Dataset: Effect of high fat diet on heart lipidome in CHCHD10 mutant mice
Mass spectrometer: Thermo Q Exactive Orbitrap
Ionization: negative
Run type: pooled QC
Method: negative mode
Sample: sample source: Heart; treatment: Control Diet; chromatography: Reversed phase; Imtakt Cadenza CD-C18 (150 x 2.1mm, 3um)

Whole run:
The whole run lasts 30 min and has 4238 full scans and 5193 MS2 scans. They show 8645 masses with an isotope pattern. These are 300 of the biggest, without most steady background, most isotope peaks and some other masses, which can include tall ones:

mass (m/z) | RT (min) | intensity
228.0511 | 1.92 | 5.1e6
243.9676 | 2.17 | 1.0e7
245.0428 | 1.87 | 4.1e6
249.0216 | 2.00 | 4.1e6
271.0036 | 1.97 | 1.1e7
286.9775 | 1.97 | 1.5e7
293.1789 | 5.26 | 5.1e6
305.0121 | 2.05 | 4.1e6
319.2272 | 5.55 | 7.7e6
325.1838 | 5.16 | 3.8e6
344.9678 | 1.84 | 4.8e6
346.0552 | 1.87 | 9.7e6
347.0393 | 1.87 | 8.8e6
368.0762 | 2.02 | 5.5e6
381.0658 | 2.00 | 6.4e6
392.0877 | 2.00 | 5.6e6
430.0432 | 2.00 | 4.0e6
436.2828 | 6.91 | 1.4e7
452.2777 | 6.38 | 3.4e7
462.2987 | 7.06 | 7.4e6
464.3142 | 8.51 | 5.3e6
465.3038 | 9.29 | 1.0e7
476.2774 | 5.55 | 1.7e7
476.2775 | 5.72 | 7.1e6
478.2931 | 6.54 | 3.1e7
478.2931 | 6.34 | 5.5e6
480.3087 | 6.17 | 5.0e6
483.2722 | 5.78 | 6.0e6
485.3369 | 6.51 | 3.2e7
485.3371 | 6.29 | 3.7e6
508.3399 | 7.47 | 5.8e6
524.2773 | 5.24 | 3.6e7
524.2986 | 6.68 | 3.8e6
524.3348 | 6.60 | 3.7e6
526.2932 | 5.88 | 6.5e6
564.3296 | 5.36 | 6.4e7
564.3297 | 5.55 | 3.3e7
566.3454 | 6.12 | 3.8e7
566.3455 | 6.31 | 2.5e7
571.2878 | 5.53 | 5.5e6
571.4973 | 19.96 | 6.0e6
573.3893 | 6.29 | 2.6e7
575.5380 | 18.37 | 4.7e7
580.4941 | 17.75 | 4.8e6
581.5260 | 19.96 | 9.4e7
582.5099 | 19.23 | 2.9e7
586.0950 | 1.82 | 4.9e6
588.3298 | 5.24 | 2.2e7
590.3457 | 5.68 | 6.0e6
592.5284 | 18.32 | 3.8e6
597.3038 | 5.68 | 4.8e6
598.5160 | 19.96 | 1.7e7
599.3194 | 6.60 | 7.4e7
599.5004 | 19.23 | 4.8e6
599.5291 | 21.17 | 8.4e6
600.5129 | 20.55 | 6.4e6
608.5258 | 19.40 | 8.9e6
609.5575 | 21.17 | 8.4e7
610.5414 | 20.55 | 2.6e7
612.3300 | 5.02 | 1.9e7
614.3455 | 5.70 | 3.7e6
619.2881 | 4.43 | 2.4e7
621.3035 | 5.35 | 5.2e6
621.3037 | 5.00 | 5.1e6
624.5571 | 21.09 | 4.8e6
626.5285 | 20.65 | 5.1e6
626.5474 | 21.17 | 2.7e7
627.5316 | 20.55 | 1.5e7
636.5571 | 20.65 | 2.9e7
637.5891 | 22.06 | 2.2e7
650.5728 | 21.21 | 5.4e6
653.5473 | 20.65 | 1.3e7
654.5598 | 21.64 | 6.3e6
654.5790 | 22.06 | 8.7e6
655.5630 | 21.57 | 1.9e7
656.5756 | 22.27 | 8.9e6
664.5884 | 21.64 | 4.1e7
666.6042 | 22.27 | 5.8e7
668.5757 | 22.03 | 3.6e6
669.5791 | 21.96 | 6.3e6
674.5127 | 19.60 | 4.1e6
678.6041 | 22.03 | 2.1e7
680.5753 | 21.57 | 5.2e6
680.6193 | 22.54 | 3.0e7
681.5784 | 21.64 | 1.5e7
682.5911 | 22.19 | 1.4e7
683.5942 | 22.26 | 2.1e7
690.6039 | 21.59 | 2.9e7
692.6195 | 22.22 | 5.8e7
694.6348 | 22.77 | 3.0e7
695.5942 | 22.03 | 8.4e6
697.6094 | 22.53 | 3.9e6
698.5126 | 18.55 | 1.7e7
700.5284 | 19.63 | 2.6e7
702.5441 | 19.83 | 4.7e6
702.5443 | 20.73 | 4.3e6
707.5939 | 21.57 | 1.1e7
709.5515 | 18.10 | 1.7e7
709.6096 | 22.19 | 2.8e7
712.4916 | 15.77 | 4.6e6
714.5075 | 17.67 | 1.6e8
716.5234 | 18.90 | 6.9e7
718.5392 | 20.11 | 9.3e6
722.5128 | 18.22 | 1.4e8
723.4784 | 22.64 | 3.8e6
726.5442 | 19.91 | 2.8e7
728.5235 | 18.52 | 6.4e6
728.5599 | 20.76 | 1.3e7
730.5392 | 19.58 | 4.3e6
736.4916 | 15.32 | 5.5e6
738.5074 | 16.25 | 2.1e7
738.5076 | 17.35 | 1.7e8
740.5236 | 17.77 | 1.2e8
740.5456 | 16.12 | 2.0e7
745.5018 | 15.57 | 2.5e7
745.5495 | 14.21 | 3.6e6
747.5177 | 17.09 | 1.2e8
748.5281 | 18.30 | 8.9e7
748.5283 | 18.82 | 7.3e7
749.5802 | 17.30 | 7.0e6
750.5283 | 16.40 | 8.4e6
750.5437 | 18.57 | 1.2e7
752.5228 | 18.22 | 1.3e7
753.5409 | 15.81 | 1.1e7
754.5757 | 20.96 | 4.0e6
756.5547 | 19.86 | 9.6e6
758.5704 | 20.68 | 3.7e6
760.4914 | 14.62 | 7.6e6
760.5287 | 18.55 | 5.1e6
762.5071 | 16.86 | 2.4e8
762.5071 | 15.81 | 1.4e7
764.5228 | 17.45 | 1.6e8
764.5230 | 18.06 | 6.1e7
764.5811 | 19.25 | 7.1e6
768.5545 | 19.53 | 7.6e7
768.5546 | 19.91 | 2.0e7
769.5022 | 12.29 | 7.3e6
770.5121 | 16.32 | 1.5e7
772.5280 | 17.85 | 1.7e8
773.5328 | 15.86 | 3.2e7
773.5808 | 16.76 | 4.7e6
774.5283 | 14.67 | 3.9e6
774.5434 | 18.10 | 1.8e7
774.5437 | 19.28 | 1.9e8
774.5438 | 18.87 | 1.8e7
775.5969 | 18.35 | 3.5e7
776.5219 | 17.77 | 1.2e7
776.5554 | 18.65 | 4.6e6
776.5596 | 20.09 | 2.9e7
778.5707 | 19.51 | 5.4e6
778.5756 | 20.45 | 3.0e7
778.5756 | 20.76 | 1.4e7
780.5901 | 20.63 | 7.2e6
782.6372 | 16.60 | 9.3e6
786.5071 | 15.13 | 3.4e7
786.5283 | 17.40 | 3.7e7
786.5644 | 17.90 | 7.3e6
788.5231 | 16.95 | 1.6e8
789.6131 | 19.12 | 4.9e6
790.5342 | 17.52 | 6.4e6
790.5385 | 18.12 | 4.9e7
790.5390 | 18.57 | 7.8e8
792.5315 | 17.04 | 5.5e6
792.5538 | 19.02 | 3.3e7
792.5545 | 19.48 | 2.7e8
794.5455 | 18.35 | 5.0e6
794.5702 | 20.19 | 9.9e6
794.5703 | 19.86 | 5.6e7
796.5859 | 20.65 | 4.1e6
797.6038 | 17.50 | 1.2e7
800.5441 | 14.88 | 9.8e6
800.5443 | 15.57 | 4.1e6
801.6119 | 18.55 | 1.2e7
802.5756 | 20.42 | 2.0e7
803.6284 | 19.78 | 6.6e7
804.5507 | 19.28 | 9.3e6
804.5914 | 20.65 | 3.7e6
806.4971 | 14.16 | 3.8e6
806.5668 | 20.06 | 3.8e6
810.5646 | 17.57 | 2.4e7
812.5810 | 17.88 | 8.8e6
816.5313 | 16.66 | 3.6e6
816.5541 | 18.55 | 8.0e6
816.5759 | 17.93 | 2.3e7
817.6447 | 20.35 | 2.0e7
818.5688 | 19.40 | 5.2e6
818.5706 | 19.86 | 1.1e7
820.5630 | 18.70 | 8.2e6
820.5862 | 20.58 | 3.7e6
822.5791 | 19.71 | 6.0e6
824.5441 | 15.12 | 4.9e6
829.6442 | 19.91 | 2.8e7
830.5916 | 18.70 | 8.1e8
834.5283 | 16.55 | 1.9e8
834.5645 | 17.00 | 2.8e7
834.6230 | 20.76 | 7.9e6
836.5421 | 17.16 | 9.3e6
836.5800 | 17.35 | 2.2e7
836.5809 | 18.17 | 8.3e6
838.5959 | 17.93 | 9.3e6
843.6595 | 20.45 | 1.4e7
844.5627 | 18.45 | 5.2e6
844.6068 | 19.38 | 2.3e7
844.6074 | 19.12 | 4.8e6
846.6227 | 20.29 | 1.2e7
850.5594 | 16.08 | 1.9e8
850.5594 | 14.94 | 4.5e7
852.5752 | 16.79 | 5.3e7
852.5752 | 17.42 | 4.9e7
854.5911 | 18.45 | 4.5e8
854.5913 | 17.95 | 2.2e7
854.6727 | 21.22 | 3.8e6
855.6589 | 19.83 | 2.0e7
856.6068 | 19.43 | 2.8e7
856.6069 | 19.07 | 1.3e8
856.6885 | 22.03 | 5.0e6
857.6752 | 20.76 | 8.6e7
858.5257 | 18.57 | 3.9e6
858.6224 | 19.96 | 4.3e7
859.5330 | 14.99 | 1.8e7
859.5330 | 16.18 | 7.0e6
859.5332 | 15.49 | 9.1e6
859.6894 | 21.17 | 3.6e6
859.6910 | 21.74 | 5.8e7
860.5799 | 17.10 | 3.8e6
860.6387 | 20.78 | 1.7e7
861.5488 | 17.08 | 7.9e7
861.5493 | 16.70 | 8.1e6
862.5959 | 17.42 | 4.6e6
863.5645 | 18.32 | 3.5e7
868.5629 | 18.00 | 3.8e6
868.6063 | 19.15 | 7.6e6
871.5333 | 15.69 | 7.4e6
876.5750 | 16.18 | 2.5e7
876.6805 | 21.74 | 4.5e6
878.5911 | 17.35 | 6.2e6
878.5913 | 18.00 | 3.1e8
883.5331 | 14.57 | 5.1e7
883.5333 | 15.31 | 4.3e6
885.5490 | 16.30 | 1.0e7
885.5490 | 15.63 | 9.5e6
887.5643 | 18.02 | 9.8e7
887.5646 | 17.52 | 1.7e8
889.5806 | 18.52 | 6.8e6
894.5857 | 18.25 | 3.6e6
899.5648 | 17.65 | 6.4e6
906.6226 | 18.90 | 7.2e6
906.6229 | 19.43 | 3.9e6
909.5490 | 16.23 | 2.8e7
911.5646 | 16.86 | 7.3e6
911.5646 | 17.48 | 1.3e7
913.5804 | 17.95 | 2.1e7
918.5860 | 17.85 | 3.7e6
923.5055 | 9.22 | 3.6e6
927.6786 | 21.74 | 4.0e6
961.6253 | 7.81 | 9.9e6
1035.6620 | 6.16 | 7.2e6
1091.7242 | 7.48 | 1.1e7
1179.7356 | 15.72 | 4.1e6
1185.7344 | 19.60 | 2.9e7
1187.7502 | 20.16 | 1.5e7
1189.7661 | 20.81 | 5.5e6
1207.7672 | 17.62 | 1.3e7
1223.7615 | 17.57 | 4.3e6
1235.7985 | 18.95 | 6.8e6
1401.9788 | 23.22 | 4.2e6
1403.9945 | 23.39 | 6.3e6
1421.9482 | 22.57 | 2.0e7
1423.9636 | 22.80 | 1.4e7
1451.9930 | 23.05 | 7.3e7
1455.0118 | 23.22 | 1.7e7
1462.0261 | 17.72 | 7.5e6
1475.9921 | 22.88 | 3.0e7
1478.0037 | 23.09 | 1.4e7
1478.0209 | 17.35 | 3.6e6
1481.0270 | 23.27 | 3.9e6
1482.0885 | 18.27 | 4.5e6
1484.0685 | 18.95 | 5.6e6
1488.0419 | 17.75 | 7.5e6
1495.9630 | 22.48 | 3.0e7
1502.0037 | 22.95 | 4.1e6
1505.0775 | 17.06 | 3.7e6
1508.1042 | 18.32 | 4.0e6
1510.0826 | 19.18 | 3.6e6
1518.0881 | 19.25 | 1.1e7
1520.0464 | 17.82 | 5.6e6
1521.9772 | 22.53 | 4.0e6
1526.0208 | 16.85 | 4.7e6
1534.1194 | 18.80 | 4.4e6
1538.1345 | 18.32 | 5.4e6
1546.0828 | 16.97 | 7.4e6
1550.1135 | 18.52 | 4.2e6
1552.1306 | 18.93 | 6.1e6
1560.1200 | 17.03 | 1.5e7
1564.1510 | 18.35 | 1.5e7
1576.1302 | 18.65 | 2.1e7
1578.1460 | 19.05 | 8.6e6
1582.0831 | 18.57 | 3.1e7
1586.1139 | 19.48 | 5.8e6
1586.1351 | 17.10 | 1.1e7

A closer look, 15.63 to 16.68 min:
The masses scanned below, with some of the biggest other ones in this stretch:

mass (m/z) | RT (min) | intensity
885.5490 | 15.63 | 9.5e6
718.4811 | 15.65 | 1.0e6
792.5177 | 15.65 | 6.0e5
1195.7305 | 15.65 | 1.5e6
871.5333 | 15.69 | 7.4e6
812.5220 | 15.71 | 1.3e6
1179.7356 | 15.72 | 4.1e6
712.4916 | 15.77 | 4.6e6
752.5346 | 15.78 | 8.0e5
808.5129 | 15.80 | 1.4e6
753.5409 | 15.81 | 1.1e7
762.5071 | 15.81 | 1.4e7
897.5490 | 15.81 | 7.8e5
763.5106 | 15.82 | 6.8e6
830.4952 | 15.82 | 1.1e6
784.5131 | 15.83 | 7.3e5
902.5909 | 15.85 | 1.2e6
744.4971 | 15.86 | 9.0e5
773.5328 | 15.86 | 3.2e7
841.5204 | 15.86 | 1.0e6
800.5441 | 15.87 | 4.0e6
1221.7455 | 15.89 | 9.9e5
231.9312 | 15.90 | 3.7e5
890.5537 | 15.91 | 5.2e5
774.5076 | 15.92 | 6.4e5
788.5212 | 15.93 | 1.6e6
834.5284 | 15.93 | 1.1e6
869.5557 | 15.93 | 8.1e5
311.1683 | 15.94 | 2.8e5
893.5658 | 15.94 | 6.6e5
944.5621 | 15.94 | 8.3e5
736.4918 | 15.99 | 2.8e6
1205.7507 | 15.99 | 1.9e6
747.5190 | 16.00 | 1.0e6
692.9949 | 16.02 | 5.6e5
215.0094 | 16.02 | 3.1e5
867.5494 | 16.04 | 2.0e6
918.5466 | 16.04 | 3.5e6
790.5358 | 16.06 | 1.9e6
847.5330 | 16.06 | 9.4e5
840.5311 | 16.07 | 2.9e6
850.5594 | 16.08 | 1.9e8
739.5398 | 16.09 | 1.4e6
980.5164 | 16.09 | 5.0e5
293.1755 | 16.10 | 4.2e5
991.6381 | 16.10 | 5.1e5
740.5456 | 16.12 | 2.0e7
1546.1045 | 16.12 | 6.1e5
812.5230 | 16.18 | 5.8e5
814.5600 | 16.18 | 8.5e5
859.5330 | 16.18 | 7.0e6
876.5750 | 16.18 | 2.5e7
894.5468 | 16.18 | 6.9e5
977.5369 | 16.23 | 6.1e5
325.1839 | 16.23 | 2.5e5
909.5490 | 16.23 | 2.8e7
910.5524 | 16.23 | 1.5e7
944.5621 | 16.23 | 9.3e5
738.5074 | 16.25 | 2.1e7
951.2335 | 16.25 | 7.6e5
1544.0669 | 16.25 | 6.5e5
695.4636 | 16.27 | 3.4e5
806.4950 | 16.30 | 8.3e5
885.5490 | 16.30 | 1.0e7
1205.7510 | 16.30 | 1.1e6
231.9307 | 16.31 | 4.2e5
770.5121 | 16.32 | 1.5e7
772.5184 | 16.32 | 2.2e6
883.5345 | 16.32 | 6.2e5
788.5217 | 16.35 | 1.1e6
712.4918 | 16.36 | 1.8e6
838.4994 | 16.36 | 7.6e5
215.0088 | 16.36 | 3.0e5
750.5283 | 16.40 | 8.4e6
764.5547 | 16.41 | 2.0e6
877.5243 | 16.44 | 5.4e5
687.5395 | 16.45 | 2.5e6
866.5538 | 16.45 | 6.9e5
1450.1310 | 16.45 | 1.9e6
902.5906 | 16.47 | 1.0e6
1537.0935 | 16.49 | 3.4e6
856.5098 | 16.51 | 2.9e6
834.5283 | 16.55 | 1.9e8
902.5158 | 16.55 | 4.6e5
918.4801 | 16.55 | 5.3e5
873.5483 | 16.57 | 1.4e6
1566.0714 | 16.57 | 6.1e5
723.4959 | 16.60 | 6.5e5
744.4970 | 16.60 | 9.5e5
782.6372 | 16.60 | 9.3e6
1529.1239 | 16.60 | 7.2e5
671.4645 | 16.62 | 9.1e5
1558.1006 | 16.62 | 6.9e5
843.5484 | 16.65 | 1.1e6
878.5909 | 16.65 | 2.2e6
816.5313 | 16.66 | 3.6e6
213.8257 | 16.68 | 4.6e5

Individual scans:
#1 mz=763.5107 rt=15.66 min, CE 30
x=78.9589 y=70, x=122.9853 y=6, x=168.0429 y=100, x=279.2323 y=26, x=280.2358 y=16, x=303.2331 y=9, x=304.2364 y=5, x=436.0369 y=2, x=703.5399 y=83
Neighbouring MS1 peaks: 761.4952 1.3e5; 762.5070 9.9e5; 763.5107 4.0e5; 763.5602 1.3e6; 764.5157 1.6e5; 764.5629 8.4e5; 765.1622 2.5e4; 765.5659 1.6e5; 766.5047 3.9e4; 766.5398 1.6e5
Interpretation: Probably PE 38:6, C43H74NO8P, as [M-H]-. What was isolated is the M+1 isotope of that ion. The spectrum may be mixed.

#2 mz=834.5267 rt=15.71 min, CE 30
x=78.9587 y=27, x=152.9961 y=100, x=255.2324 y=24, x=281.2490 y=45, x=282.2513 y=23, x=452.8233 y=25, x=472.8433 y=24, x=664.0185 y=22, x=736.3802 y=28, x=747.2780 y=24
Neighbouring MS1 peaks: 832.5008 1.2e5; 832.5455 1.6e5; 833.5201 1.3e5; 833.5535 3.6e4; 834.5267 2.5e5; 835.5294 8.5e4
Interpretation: Best ion formula, uncertain: C46H77NO10P-. A better scan would help confirm this. Much of the strong signal is not assigned to this ion.

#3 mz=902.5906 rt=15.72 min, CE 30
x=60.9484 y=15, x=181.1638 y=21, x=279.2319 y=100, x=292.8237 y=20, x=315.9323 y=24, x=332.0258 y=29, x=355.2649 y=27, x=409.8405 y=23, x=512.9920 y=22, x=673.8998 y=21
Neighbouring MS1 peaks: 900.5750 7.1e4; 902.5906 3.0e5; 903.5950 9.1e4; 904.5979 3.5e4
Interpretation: Probably PC 42:8, C50H84NO8P, as [M+HCOO]-. Much of the strong signal is not assigned to this ion.

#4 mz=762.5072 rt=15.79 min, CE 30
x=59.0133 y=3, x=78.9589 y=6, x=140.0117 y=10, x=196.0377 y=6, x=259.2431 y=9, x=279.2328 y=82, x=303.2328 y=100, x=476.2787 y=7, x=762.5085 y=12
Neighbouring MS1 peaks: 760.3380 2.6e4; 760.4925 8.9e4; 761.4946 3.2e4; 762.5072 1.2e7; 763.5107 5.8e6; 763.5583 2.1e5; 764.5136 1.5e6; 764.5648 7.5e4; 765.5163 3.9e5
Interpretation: PE 18:2_20:4, C43H74NO8P, [M-H]-; phosphatidylethanolamine by its class-specific fragments.
Assigned peaks: 78.9589: O3P-; 140.0117: C2H7NO4P-; 196.0377: C5H11NO5P-; 259.2431: C19H31-; 279.2328: C18H31O2-; 303.2328: C20H31O2-; 476.2787: C23H43NO7P-; 762.5085: C43H73NO8P- (precursor)

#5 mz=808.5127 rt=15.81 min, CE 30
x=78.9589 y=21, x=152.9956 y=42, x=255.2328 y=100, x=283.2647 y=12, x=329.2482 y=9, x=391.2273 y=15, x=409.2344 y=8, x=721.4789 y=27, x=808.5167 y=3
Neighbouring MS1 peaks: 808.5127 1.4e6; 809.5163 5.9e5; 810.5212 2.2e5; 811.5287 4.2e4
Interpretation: Appears at about the same time as scan 4, and together they fit one molecule, C43H74NO8P, as [M-H]- there and [M+HCOO]- here. Going by this scan only: [M-H]- of PS 16:0_22:5, C44H76NO10P (rule-based lipid annotation).
Assigned peaks: 78.9589: O3P-; 152.9956: C3H6O5P-; 255.2328: C16H31O2-; 283.2647: C18H35O2-; 329.2482: C22H33O2-; 391.2273: C26H31O3-; 409.2344: C19H38O7P-; 721.4789: C41H70O8P- loss of C3H5NO2; 808.5167: C44H75NO10P- (precursor)

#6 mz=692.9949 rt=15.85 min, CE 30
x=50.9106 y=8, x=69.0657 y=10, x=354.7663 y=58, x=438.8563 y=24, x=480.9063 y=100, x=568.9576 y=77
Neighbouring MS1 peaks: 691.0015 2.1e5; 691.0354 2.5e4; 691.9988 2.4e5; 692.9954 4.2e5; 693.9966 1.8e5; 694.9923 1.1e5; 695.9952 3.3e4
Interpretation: Reads as inorganic or metal-containing ion. A better scan would help confirm this.

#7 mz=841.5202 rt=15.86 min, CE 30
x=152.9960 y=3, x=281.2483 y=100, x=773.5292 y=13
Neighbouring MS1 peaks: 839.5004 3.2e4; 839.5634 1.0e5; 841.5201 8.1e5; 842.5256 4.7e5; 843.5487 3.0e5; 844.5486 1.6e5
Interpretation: Best ion formula, uncertain: C43H79NaO12P-.
Assigned peaks: 281.2483: C18H33O2-

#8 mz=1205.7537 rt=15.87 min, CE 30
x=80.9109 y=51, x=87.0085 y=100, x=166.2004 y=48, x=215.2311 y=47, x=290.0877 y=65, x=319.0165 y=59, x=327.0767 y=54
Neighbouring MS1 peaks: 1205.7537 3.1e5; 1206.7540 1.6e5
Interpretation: Best ion formula, uncertain: C61H109N2O21-.
Ranked candidates for C61H110N2O21 [M-H]-: GM3 d20:1/18:1, CCCCCCC=CCCCCCCCCCC(=O)NC(COC1OC(CO)C(OC2OC(CO)C(O)C(OC3(C(=O)O)CC(O)C(NC(C)=O)C(C(O)C(O)CO)O3)C2O)C(O)C1O)C(O)C=CCCCCCCCCCCCCCCC, p=0.16; GM3 d18:1/20:1, CCCCCCCCC=CCCCCCCCCCC(=O)NC(COC1OC(CO)C(OC2OC(CO)C(O)C(OC3(C(=O)O)CC(O)C(NC(C)=O)C(C(O)C(O)CO)O3)C2O)C(O)C1O)C(O)C=CCCCCCCCCCCCCC, p=0.07; GM3 d18:0/20:2, CCCCCC=CCC=CCCCCCCCCCC(=O)NC(COC1OC(CO)C(OC2OC(CO)C(O)C(OC3(C(=O)O)CC(O)C(NC(C)=O)C(C(O)C(O)CO)O3)C2O)C(O)C1O)C(O)CCCCCCCCCCCCCCC, p=0.07; not listed, p=0.70
Assigned peaks: 87.0085: C3H3O3-; 290.0877: C11H16NO8-; 327.0767: C20H11N2O3-

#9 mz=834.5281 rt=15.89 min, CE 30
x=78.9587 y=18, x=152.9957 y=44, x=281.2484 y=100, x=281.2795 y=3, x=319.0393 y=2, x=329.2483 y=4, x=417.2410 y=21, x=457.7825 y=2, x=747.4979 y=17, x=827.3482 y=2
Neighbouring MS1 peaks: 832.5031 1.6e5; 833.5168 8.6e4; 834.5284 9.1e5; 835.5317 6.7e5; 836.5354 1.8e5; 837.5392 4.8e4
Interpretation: Lipid: PS 18:1_22:5 (C46H78NO10P, [M-H]-).
Assigned peaks: 78.9587: O3P-; 152.9957: C3H6O5P-; 281.2484: C18H33O2-; 417.2410: C21H38O6P-; 747.4979: C43H72O8P- loss of C3H5NO2

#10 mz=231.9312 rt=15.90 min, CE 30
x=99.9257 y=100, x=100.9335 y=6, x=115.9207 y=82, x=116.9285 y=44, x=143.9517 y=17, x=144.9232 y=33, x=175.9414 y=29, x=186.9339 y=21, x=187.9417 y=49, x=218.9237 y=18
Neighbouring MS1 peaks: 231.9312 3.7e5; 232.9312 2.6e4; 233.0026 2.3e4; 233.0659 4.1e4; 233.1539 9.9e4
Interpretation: Reads as inorganic or metal-containing ion.

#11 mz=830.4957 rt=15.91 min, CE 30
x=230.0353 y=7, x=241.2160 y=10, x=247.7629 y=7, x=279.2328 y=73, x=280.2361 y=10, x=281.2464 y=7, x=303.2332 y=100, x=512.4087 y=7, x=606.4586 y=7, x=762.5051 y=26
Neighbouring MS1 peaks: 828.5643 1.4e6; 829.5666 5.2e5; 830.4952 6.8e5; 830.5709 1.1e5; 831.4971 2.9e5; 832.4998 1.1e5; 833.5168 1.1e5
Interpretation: Elutes with scan 4, and together they fit one molecule, C43H74NO8P, as [M-H]- there and [M-H+HCOONa]- here. From this scan alone: Probably PS 38:5, C44H76NO10P, as [M+Na-2H]-. Another ion of the same compound would help confirm this.
Assigned peaks: 279.2328: C18H31O2-; 281.2464: C16H34NaO2-; 303.2332: C20H31O2-

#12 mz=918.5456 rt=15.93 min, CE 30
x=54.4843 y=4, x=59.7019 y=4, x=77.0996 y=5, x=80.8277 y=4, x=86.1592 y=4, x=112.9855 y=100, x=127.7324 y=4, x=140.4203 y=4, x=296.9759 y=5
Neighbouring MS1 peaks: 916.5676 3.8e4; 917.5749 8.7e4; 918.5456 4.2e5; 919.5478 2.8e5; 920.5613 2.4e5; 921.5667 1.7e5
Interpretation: Best ion formula, uncertain: C48H82NNaO12P-. Another ion of the same compound would help confirm this.
Assigned peaks: 112.9855: C2H2NaO4-

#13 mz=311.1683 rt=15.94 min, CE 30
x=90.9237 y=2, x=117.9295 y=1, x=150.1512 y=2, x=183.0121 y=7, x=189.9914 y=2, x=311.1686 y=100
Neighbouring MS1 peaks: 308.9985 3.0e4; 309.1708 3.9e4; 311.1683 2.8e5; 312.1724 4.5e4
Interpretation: Best ion formula, uncertain: C17H27O3S-.
Assigned peaks: 183.0121: C8H7O3S-; 311.1686: C17H27O3S- (precursor)

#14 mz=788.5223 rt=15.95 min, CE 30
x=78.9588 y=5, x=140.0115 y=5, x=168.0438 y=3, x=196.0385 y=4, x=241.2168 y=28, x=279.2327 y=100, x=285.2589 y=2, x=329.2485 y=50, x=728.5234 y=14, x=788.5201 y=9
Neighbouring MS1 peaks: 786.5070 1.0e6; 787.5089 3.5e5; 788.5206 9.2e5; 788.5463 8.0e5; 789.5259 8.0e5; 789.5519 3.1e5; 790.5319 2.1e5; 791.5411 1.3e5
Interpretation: Level 3: PE 18:2_22:5 | C45H76NO8P | [M-H]-.
Assigned peaks: 78.9588: O3P-; 140.0115: C2H7NO4P-; 241.2168: C15H29O2-; 279.2327: C18H31O2-; 329.2485: C22H33O2-; 788.5201: C45H75NO8P- (precursor)

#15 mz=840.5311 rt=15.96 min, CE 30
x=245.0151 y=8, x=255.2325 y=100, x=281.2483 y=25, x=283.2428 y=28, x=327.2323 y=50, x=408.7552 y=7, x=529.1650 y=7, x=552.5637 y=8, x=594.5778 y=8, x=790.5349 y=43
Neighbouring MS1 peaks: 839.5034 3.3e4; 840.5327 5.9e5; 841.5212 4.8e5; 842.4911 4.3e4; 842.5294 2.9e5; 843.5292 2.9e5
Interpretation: Best ion formula, uncertain: C46H80ClNO8P-.
Assigned peaks: 255.2325: C16H31O2-; 281.2483: C18H33O2-; 283.2428: C21H31-; 327.2323: C22H31O2-

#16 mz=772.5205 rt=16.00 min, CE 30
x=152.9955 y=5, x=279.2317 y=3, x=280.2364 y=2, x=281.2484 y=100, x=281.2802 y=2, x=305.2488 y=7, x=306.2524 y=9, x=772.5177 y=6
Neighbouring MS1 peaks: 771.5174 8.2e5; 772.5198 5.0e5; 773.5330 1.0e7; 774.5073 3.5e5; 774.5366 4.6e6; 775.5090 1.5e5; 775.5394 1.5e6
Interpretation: A weak lead: PE O-40:9, C45H74NO7P, [M-H]-. What was isolated is the M+2 isotope of that ion.

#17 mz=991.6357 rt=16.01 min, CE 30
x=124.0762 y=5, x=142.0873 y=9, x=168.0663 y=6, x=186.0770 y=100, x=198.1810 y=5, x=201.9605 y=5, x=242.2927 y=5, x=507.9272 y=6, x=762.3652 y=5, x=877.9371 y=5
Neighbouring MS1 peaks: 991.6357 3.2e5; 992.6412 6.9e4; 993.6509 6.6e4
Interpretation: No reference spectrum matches. Formula: undetermined.

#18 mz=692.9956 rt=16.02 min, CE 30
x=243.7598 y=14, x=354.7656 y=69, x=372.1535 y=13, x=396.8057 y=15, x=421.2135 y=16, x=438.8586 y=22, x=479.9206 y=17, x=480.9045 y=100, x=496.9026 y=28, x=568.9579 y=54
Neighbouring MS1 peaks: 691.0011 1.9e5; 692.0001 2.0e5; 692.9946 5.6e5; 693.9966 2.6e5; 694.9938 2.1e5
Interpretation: Reads as inorganic or metal-containing ion.

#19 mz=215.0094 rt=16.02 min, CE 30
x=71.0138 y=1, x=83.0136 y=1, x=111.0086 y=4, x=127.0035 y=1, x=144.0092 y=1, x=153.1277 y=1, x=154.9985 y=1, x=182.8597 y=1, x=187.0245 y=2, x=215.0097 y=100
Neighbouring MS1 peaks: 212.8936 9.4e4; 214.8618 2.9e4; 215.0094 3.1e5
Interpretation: Best ion formula, uncertain: C10H3N2O4-.

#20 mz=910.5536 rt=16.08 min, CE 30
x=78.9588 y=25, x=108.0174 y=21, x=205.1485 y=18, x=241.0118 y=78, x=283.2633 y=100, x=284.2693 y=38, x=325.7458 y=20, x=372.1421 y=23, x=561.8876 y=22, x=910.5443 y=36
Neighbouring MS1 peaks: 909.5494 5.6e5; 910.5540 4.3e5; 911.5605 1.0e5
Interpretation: [M-H]- of PI 40:6, C49H83O13P. What was isolated is the M+1 isotope of that ion.

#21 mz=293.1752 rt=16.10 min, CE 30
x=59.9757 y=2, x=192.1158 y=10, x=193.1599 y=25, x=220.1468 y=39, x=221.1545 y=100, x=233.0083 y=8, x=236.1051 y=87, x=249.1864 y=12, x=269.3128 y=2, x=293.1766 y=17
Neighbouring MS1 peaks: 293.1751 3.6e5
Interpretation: [M-H]- of C17H26O4; probably CC(C)(C)C1=CC(O)(CCC(=O)O)C=C(C(C)(C)C)C1=O or a near isomer.
Ranked candidates for C17H26O4 [M-H]-: CC(C)(C)C1=CC(O)(CCC(=O)O)C=C(C(C)(C)C)C1=O, p=0.44; not listed, p=0.56
Assigned peaks: 192.1158: C12H16O2-•; 193.1599: C13H21O-; 220.1468: C14H20O2-•; 221.1545: C14H21O2- loss of C3H4O2; 236.1051: C13H16O4-•; 249.1864: C16H25O2- loss of CO2; 293.1766: C17H25O4- (precursor)

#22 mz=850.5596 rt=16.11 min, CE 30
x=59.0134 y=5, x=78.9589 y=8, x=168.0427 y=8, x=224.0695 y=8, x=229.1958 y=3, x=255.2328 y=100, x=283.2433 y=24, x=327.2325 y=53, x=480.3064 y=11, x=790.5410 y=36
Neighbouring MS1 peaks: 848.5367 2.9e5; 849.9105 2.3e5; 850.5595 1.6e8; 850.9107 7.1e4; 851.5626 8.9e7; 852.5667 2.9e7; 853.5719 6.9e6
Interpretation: Comes out with scan 15, and together they fit one molecule, C46H80NO8P, as [M+Cl]- there and [M+HCOO]- here. PC 16:0_22:6, C46H80NO8P, [M+HCOO]-; phosphatidylcholine by its class-specific fragments.
Assigned peaks: 59.0134: C2H3O2-; 78.9589: O3P-; 168.0427: C4H11NO4P-; 224.0695: C7H15NO5P-; 255.2328: C16H31O2-; 283.2433: C21H31-; 327.2325: C22H31O2-; 790.5410: C45H77NO8P- loss of C2H4O2

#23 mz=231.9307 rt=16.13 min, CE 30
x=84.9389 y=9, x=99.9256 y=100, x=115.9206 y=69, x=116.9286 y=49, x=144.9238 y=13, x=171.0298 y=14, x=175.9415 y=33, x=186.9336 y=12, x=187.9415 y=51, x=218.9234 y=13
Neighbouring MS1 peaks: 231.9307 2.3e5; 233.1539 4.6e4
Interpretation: Reads as inorganic or metal-containing ion.

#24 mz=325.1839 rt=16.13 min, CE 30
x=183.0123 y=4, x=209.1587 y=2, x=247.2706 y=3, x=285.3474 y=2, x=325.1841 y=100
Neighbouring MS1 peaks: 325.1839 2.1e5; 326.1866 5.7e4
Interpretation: Best ion formula, uncertain: C18H29O3S-.

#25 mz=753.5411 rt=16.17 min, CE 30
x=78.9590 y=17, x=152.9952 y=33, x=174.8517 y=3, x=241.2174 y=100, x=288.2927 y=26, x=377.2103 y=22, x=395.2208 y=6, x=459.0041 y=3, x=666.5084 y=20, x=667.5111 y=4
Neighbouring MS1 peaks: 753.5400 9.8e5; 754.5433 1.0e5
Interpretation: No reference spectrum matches. Ranked ion formulas (unconfirmed): C38H78N2O10P- 0.17.

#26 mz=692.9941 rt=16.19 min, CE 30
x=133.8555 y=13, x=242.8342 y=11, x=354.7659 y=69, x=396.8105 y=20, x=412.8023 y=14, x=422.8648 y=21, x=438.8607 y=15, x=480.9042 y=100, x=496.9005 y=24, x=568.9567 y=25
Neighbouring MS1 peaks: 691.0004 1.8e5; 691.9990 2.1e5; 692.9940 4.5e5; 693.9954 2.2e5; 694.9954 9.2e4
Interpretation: Reads as inorganic or metal-containing ion.

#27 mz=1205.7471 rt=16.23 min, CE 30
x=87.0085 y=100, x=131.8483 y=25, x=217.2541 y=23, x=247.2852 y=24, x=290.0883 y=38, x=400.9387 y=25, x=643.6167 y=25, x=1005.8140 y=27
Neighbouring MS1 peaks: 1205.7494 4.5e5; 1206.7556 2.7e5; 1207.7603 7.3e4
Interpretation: Best ion formula, uncertain: C61H109N2O21-. A better scan would help confirm this.

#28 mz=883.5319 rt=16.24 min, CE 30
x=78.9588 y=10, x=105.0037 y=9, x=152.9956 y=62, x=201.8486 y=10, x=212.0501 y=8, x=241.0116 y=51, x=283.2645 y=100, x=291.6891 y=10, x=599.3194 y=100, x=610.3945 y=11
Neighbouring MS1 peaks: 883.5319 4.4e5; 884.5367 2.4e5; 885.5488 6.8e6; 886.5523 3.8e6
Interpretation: Likely formula C47H81O13P ([M-H]-, ion C47H80O13P-).
Assigned peaks: 78.9588: O3P-; 152.9956: C3H6O5P-; 241.0116: C6H10O8P-; 283.2645: C18H35O2-; 599.3194: C27H52O12P-

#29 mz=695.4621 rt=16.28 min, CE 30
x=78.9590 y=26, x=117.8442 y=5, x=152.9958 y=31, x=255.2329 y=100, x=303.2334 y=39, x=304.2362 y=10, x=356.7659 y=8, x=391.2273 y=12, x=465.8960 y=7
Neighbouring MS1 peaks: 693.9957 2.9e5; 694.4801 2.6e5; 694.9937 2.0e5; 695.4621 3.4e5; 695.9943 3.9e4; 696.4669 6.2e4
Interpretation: A weak lead: PA 36:4, C39H69O8P, [M-H]-.
Assigned peaks: 78.9590: O3P-; 152.9958: C3H6O5P-; 255.2329: C16H31O2-; 303.2334: C20H31O2-

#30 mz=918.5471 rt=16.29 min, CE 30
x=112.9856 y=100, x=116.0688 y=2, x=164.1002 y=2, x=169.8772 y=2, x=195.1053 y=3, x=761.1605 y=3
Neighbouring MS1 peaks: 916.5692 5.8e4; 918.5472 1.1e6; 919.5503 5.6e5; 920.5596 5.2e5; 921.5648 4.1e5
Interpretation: Appears at about the same time as scan 22, and the two masses fit one molecule, C46H80NO8P, as [M+HCOO]- there and [M+HCOO+HCOONa]- here. The ion is then C48H82NNaO12P-.
Assigned peaks: 112.9856: C2H2NaO4-

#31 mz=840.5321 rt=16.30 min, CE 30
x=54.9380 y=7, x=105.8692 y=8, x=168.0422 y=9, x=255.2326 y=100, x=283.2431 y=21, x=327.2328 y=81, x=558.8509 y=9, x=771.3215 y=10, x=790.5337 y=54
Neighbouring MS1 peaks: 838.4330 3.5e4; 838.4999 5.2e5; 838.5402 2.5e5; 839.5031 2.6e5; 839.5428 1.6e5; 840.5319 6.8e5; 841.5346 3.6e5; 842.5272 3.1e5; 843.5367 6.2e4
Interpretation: Elutes with scan 22, and the two masses fit one molecule, C46H80NO8P, as [M+HCOO]- there and [M+Cl]- here. That would make the ion C46H80ClNO8P-.
Assigned peaks: 168.0422: C4H11NO4P-; 255.2326: C16H31O2-; 283.2431: C21H31-; 327.2328: C22H31O2-

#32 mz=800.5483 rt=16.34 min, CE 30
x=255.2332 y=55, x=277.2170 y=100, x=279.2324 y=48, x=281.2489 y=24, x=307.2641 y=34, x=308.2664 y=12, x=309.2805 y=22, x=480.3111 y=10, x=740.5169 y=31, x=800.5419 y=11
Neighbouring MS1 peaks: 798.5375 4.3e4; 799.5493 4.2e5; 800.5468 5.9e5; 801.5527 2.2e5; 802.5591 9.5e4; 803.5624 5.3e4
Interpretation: Best ion formula, uncertain: C43H79NO10P-. Class: Glycerophospholipids.
Assigned peaks: 255.2332: C16H31O2-; 277.2170: C18H29O2-; 279.2324: C18H31O2-; 281.2489: C18H33O2-; 307.2641: C20H35O2-; 309.2805: C20H37O2-; 800.5419: C43H79NO10P- (precursor)

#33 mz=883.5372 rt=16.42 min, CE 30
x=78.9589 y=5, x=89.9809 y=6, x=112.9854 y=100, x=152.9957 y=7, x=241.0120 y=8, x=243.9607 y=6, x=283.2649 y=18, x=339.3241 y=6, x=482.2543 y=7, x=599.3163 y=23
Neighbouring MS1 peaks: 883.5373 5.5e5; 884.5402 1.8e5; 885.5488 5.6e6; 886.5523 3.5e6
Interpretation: Best ion formula, uncertain: C47H80O13P-. A better scan would help confirm this. Much of the strong signal is not assigned to this ion.

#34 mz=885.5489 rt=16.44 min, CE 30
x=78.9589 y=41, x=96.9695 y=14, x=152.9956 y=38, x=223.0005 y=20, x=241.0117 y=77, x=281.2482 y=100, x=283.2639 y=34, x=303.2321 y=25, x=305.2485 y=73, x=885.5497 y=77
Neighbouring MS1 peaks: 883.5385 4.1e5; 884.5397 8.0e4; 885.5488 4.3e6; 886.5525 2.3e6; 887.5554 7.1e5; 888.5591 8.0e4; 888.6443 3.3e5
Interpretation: PI 38:4, C47H83O13P, [M-H]-; phosphatidylinositol by its class-specific fragments. Sum composition; the individual chains are not resolved.
Assigned peaks: 78.9589: O3P-; 96.9695: H2O4P-; 152.9956: C3H6O5P-; 223.0005: C6H8O7P-; 241.0117: C6H10O8P-; 281.2482: C18H33O2-; 283.2639: C18H35O2-; 303.2321: C20H31O2-; 305.2485: C20H33O2-; 885.5497: C47H82O13P- (precursor)

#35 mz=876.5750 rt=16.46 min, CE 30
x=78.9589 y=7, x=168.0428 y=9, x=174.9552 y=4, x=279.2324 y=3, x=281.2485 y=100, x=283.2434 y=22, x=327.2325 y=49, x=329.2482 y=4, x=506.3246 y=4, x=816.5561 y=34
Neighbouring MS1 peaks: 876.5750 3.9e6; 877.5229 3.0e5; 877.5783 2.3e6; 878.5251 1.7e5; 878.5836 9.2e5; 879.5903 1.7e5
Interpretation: phosphatidylcholine; PC 18:1_22:6; C48H82NO8P; [M+HCOO]-. Chain lengths come from the fragments; sn-positions and double-bond positions are open.
Assigned peaks: 78.9589: O3P-; 168.0428: C4H11NO4P-; 281.2485: C18H33O2-; 283.2434: C21H31-; 327.2325: C22H31O2-; 329.2482: C22H33O2-; 506.3246: C25H49NO7P-; 816.5561: C47H79NO8P- loss of C2H4O2

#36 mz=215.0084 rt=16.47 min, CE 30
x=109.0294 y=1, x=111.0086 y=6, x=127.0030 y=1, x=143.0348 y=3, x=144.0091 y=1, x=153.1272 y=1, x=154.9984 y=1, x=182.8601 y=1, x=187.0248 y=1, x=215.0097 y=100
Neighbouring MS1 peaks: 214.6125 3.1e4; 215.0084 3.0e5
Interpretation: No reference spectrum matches. Formula: undetermined.

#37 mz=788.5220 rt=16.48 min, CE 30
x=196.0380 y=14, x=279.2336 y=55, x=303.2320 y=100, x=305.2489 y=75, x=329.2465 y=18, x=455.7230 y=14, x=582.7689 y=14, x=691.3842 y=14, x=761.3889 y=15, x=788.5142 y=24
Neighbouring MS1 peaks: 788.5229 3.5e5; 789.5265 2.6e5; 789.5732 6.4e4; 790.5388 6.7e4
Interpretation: [M-H]- of PE 20:3_20:4, C45H76NO8P (rule-based lipid annotation).
Assigned peaks: 196.0380: C5H11NO5P-; 279.2336: C18H31O2-; 303.2320: C20H31O2-; 305.2489: C20H33O2-; 788.5142: C45H75NO8P- (precursor)

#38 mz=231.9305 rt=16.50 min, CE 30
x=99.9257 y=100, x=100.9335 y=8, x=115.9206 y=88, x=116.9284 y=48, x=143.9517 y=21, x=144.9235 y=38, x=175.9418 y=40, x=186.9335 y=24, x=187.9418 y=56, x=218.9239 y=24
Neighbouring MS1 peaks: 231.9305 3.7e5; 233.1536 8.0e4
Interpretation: Reads as inorganic or metal-containing ion.

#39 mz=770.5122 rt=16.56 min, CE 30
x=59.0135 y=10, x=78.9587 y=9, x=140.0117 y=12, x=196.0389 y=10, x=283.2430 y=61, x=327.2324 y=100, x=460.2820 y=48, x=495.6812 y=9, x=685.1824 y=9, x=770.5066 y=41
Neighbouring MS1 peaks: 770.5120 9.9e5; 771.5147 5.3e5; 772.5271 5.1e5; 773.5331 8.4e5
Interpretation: Likely formula C45H74NO7P ([M-H]-, ion C45H73NO7P-).
Assigned peaks: 59.0135: C2H3O2-; 78.9587: O3P-; 140.0117: C2H7NO4P-; 283.2430: C21H31-; 327.2324: C22H31O2-; 460.2820: C23H43NO6P-; 770.5066: C45H73NO7P- (precursor)

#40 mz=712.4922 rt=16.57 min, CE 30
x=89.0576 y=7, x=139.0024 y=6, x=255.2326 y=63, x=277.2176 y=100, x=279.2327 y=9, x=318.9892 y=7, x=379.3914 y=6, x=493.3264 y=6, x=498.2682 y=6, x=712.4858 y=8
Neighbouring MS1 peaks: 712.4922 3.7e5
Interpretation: Likely formula C39H72NO8P ([M-H]-, ion C39H71NO8P-).
Assigned peaks: 255.2326: C16H31O2-; 277.2176: C18H29O2-; 279.2327: C18H31O2-; 712.4858: C39H71NO8P- (precursor)

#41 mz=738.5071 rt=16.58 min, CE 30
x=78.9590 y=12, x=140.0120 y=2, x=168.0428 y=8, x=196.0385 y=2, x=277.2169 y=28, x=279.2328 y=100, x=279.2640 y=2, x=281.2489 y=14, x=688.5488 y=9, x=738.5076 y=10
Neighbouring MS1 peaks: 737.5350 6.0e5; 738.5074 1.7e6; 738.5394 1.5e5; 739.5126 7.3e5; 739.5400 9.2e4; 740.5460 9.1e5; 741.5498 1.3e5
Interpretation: Lipid: PE 18:2_18:2 (C41H74NO8P, [M-H]-).
Assigned peaks: 78.9590: O3P-; 168.0428: C4H11NO4P-; 277.2169: C18H29O2-; 279.2328: C18H31O2-; 281.2489: C18H33O2-; 738.5076: C41H73NO8P- (precursor)

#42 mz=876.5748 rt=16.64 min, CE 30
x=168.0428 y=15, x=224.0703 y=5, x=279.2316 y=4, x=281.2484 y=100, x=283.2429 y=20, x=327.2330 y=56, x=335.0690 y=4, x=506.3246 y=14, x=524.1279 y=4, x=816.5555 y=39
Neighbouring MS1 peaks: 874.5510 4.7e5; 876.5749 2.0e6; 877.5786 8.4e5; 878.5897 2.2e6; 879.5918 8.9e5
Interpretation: phosphatidylcholine; PC 18:1_22:6; C48H82NO8P; [M+HCOO]-.
Assigned peaks: 168.0428: C4H11NO4P-; 281.2484: C18H33O2-; 283.2429: C21H31-; 327.2330: C22H31O2-; 506.3246: C25H49NO7P-; 816.5555: C47H79NO8P- loss of C2H4O2

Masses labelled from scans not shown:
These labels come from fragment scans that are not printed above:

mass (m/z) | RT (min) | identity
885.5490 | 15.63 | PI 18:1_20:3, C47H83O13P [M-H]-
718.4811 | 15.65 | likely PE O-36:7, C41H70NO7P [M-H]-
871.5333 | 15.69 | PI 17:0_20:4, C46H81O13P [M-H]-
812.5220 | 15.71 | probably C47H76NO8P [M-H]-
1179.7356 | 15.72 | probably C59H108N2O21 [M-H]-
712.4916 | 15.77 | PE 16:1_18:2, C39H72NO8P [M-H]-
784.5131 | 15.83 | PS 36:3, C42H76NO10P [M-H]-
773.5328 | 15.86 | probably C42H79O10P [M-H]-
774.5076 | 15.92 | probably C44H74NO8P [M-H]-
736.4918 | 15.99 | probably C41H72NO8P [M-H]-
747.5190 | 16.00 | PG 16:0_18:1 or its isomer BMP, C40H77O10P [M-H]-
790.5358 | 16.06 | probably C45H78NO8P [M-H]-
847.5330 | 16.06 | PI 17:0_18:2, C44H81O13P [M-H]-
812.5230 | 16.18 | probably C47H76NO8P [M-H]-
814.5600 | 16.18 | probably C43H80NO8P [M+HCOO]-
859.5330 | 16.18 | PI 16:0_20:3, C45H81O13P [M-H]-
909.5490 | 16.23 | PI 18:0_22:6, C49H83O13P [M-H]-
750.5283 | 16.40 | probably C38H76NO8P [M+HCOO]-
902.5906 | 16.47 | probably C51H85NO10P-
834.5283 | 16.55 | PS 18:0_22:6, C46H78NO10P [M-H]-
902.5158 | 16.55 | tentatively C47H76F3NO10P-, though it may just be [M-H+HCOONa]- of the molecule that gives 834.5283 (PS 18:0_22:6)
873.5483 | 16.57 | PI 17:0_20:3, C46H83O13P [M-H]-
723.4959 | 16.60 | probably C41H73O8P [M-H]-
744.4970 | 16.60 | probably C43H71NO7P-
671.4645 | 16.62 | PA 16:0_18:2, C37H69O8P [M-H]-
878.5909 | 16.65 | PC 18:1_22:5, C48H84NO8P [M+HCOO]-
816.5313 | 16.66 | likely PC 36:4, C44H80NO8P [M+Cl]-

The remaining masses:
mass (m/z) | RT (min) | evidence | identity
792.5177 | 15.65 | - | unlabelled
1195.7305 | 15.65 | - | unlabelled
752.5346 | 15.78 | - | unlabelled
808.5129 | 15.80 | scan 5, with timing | PS 16:0_22:5, C44H76NO10P [M-H]-, though it may just be [M+HCOO]- of the molecule that gives 762.5071 (PE 18:2_20:4)
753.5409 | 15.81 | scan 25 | unlabelled
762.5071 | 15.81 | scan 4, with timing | PE 18:2_20:4, C43H74NO8P [M-H]-, though it may just be [M+Na-2H]- of the molecule that gives 800.5441 (tentatively C41H76NO8P)
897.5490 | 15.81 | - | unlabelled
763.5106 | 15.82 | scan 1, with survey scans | probably an isotope peak of 762.5071
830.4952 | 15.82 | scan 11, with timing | likely PS 38:5, C44H76NO10P [M+Na-2H]-, though it may just be [M-H+HCOONa]- of the molecule that gives 762.5071 (PE 18:2_20:4)
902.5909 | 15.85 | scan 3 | likely PC 42:8, C50H84NO8P [M+HCOO]- (the spectrum may be mixed)
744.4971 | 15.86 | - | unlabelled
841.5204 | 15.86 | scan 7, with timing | probably [M-H+HCOONa]- of the molecule that gives 773.5328 (C42H79O10P)
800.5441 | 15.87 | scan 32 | tentatively C43H79NO10P-
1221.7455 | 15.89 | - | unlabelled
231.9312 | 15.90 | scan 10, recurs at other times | probably an inorganic or metal-containing ion (perhaps background, or a peak's tail)
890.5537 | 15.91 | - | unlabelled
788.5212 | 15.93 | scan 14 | PE 18:2_22:5, C45H76NO8P [M-H]-
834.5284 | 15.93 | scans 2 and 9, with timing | PS 18:1_22:5, C46H78NO10P [M-H]-, though it may just be [M+HCOO]- of the molecule that gives 788.5212 (PE 18:2_22:5)
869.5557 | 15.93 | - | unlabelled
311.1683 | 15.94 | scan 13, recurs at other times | tentatively C17H27O3S- (perhaps background, or a peak's tail)
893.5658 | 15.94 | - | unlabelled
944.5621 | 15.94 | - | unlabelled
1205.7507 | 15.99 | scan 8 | tentatively C61H109N2O21-
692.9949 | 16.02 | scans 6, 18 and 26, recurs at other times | probably an inorganic or metal-containing ion (perhaps background, or a peak's tail)
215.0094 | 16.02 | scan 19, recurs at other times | tentatively C10H3N2O4- (perhaps background, or a peak's tail)
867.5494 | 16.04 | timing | probably [M+NO3]- of the molecule that gives 850.5594 (PC 16:0_22:6)
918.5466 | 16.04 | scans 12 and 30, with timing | probably [M+HCOO+HCOONa]- of the molecule that gives 850.5594 (PC 16:0_22:6)
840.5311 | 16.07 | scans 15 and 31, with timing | probably [M+Cl]- of the molecule that gives 850.5594 (PC 16:0_22:6)
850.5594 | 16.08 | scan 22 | PC 16:0_22:6, C46H80NO8P [M+HCOO]-
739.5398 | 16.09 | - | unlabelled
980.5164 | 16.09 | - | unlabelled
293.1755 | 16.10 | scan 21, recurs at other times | likely CC(C)(C)C1=CC(O)(CCC(=O)O)C=C(C(C)(C)C)C1=O or an isomer, C17H26O4 [M-H]-, usually a lab contaminant (perhaps background, or a peak's tail)
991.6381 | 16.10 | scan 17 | unlabelled
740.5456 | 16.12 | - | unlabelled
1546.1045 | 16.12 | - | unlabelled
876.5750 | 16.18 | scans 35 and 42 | PC 18:1_22:6, C48H82NO8P [M+HCOO]-
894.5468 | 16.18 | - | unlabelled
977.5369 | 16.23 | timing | probably [M-H+HCOONa]- of the molecule that gives 909.5490 (PI 18:0_22:6)
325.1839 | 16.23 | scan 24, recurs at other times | tentatively C18H29O3S- (perhaps background, or a peak's tail)
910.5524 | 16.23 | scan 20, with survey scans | probably an isotope peak of 909.5490
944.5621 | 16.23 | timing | probably [M+HCOO+HCOONa]- of the molecule that gives 876.5750 (PC 18:1_22:6)
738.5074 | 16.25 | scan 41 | PE 18:2_18:2, C41H74NO8P [M-H]-
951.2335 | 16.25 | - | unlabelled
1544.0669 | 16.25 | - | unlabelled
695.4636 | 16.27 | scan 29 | tentatively PA 36:4, C39H69O8P [M-H]-
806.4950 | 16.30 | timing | probably [M-H+HCOONa]- of the molecule that gives 738.5074 (PE 18:2_18:2)
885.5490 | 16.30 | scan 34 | PI 38:4, C47H83O13P [M-H]-
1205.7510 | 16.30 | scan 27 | tentatively C61H109N2O21-
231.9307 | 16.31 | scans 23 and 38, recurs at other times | probably an inorganic or metal-containing ion (perhaps background, or a peak's tail)
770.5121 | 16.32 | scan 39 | probably C45H74NO7P [M-H]-
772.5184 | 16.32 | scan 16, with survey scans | probably an isotope peak of 770.5121
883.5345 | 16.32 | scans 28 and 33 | probably C47H81O13P [M-H]-
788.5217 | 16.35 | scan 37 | PE 20:3_20:4, C45H76NO8P [M-H]-
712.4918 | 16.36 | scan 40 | probably C39H72NO8P [M-H]-
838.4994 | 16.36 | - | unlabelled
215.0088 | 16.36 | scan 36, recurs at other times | unlabelled (perhaps background, or a peak's tail)
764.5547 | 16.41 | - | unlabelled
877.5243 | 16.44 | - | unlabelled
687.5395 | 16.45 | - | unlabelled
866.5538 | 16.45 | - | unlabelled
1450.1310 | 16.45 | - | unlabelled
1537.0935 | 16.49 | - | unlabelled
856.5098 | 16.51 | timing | probably [M+Na-2H]- of the molecule that gives 834.5283 (PS 18:0_22:6)
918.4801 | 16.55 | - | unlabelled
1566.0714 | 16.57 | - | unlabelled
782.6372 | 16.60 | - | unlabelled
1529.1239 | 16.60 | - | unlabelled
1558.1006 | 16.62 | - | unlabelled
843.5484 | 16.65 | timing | probably [M+NO3]- of the molecule that gives 816.5313 (likely PC 36:4)
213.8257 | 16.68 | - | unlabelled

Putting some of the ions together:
- At 15.86 min, 2 masses probably come from one molecule, C42H79O10P: 773.5328 [M-H]- and 841.5204 [M-H+HCOONa]-.
- At 16.08 min, 4 masses probably come from one molecule, PC 16:0_22:6 (C46H80NO8P): 850.5594 [M+HCOO]-, 840.5311 [M+Cl]-, 867.5494 [M+NO3]- and 918.5466 [M+HCOO+HCOONa]-.
- At 16.18 min, 2 masses probably come from one molecule, PC 18:1_22:6 (C48H82NO8P): 876.5750 [M+HCOO]- and 944.5621 [M+HCOO+HCOONa]-.
- At 16.23 min, 2 masses probably come from one molecule, PI 18:0_22:6 (C49H83O13P): 909.5490 [M-H]- and 977.5369 [M-H+HCOONa]-.
- At 16.25 min, 2 masses probably come from one molecule, PE 18:2_18:2 (C41H74NO8P): 738.5074 [M-H]- and 806.4950 [M-H+HCOONa]-.
- At 16.55 min, 2 masses probably come from one molecule, PS 18:0_22:6 (C46H78NO10P): 834.5283 [M-H]- and 856.5098 [M+Na-2H]-.
- At 16.66 min, 2 masses probably come from one molecule, likely PC 36:4 (C44H80NO8P): 816.5313 [M+Cl]- and 843.5484 [M+NO3]-.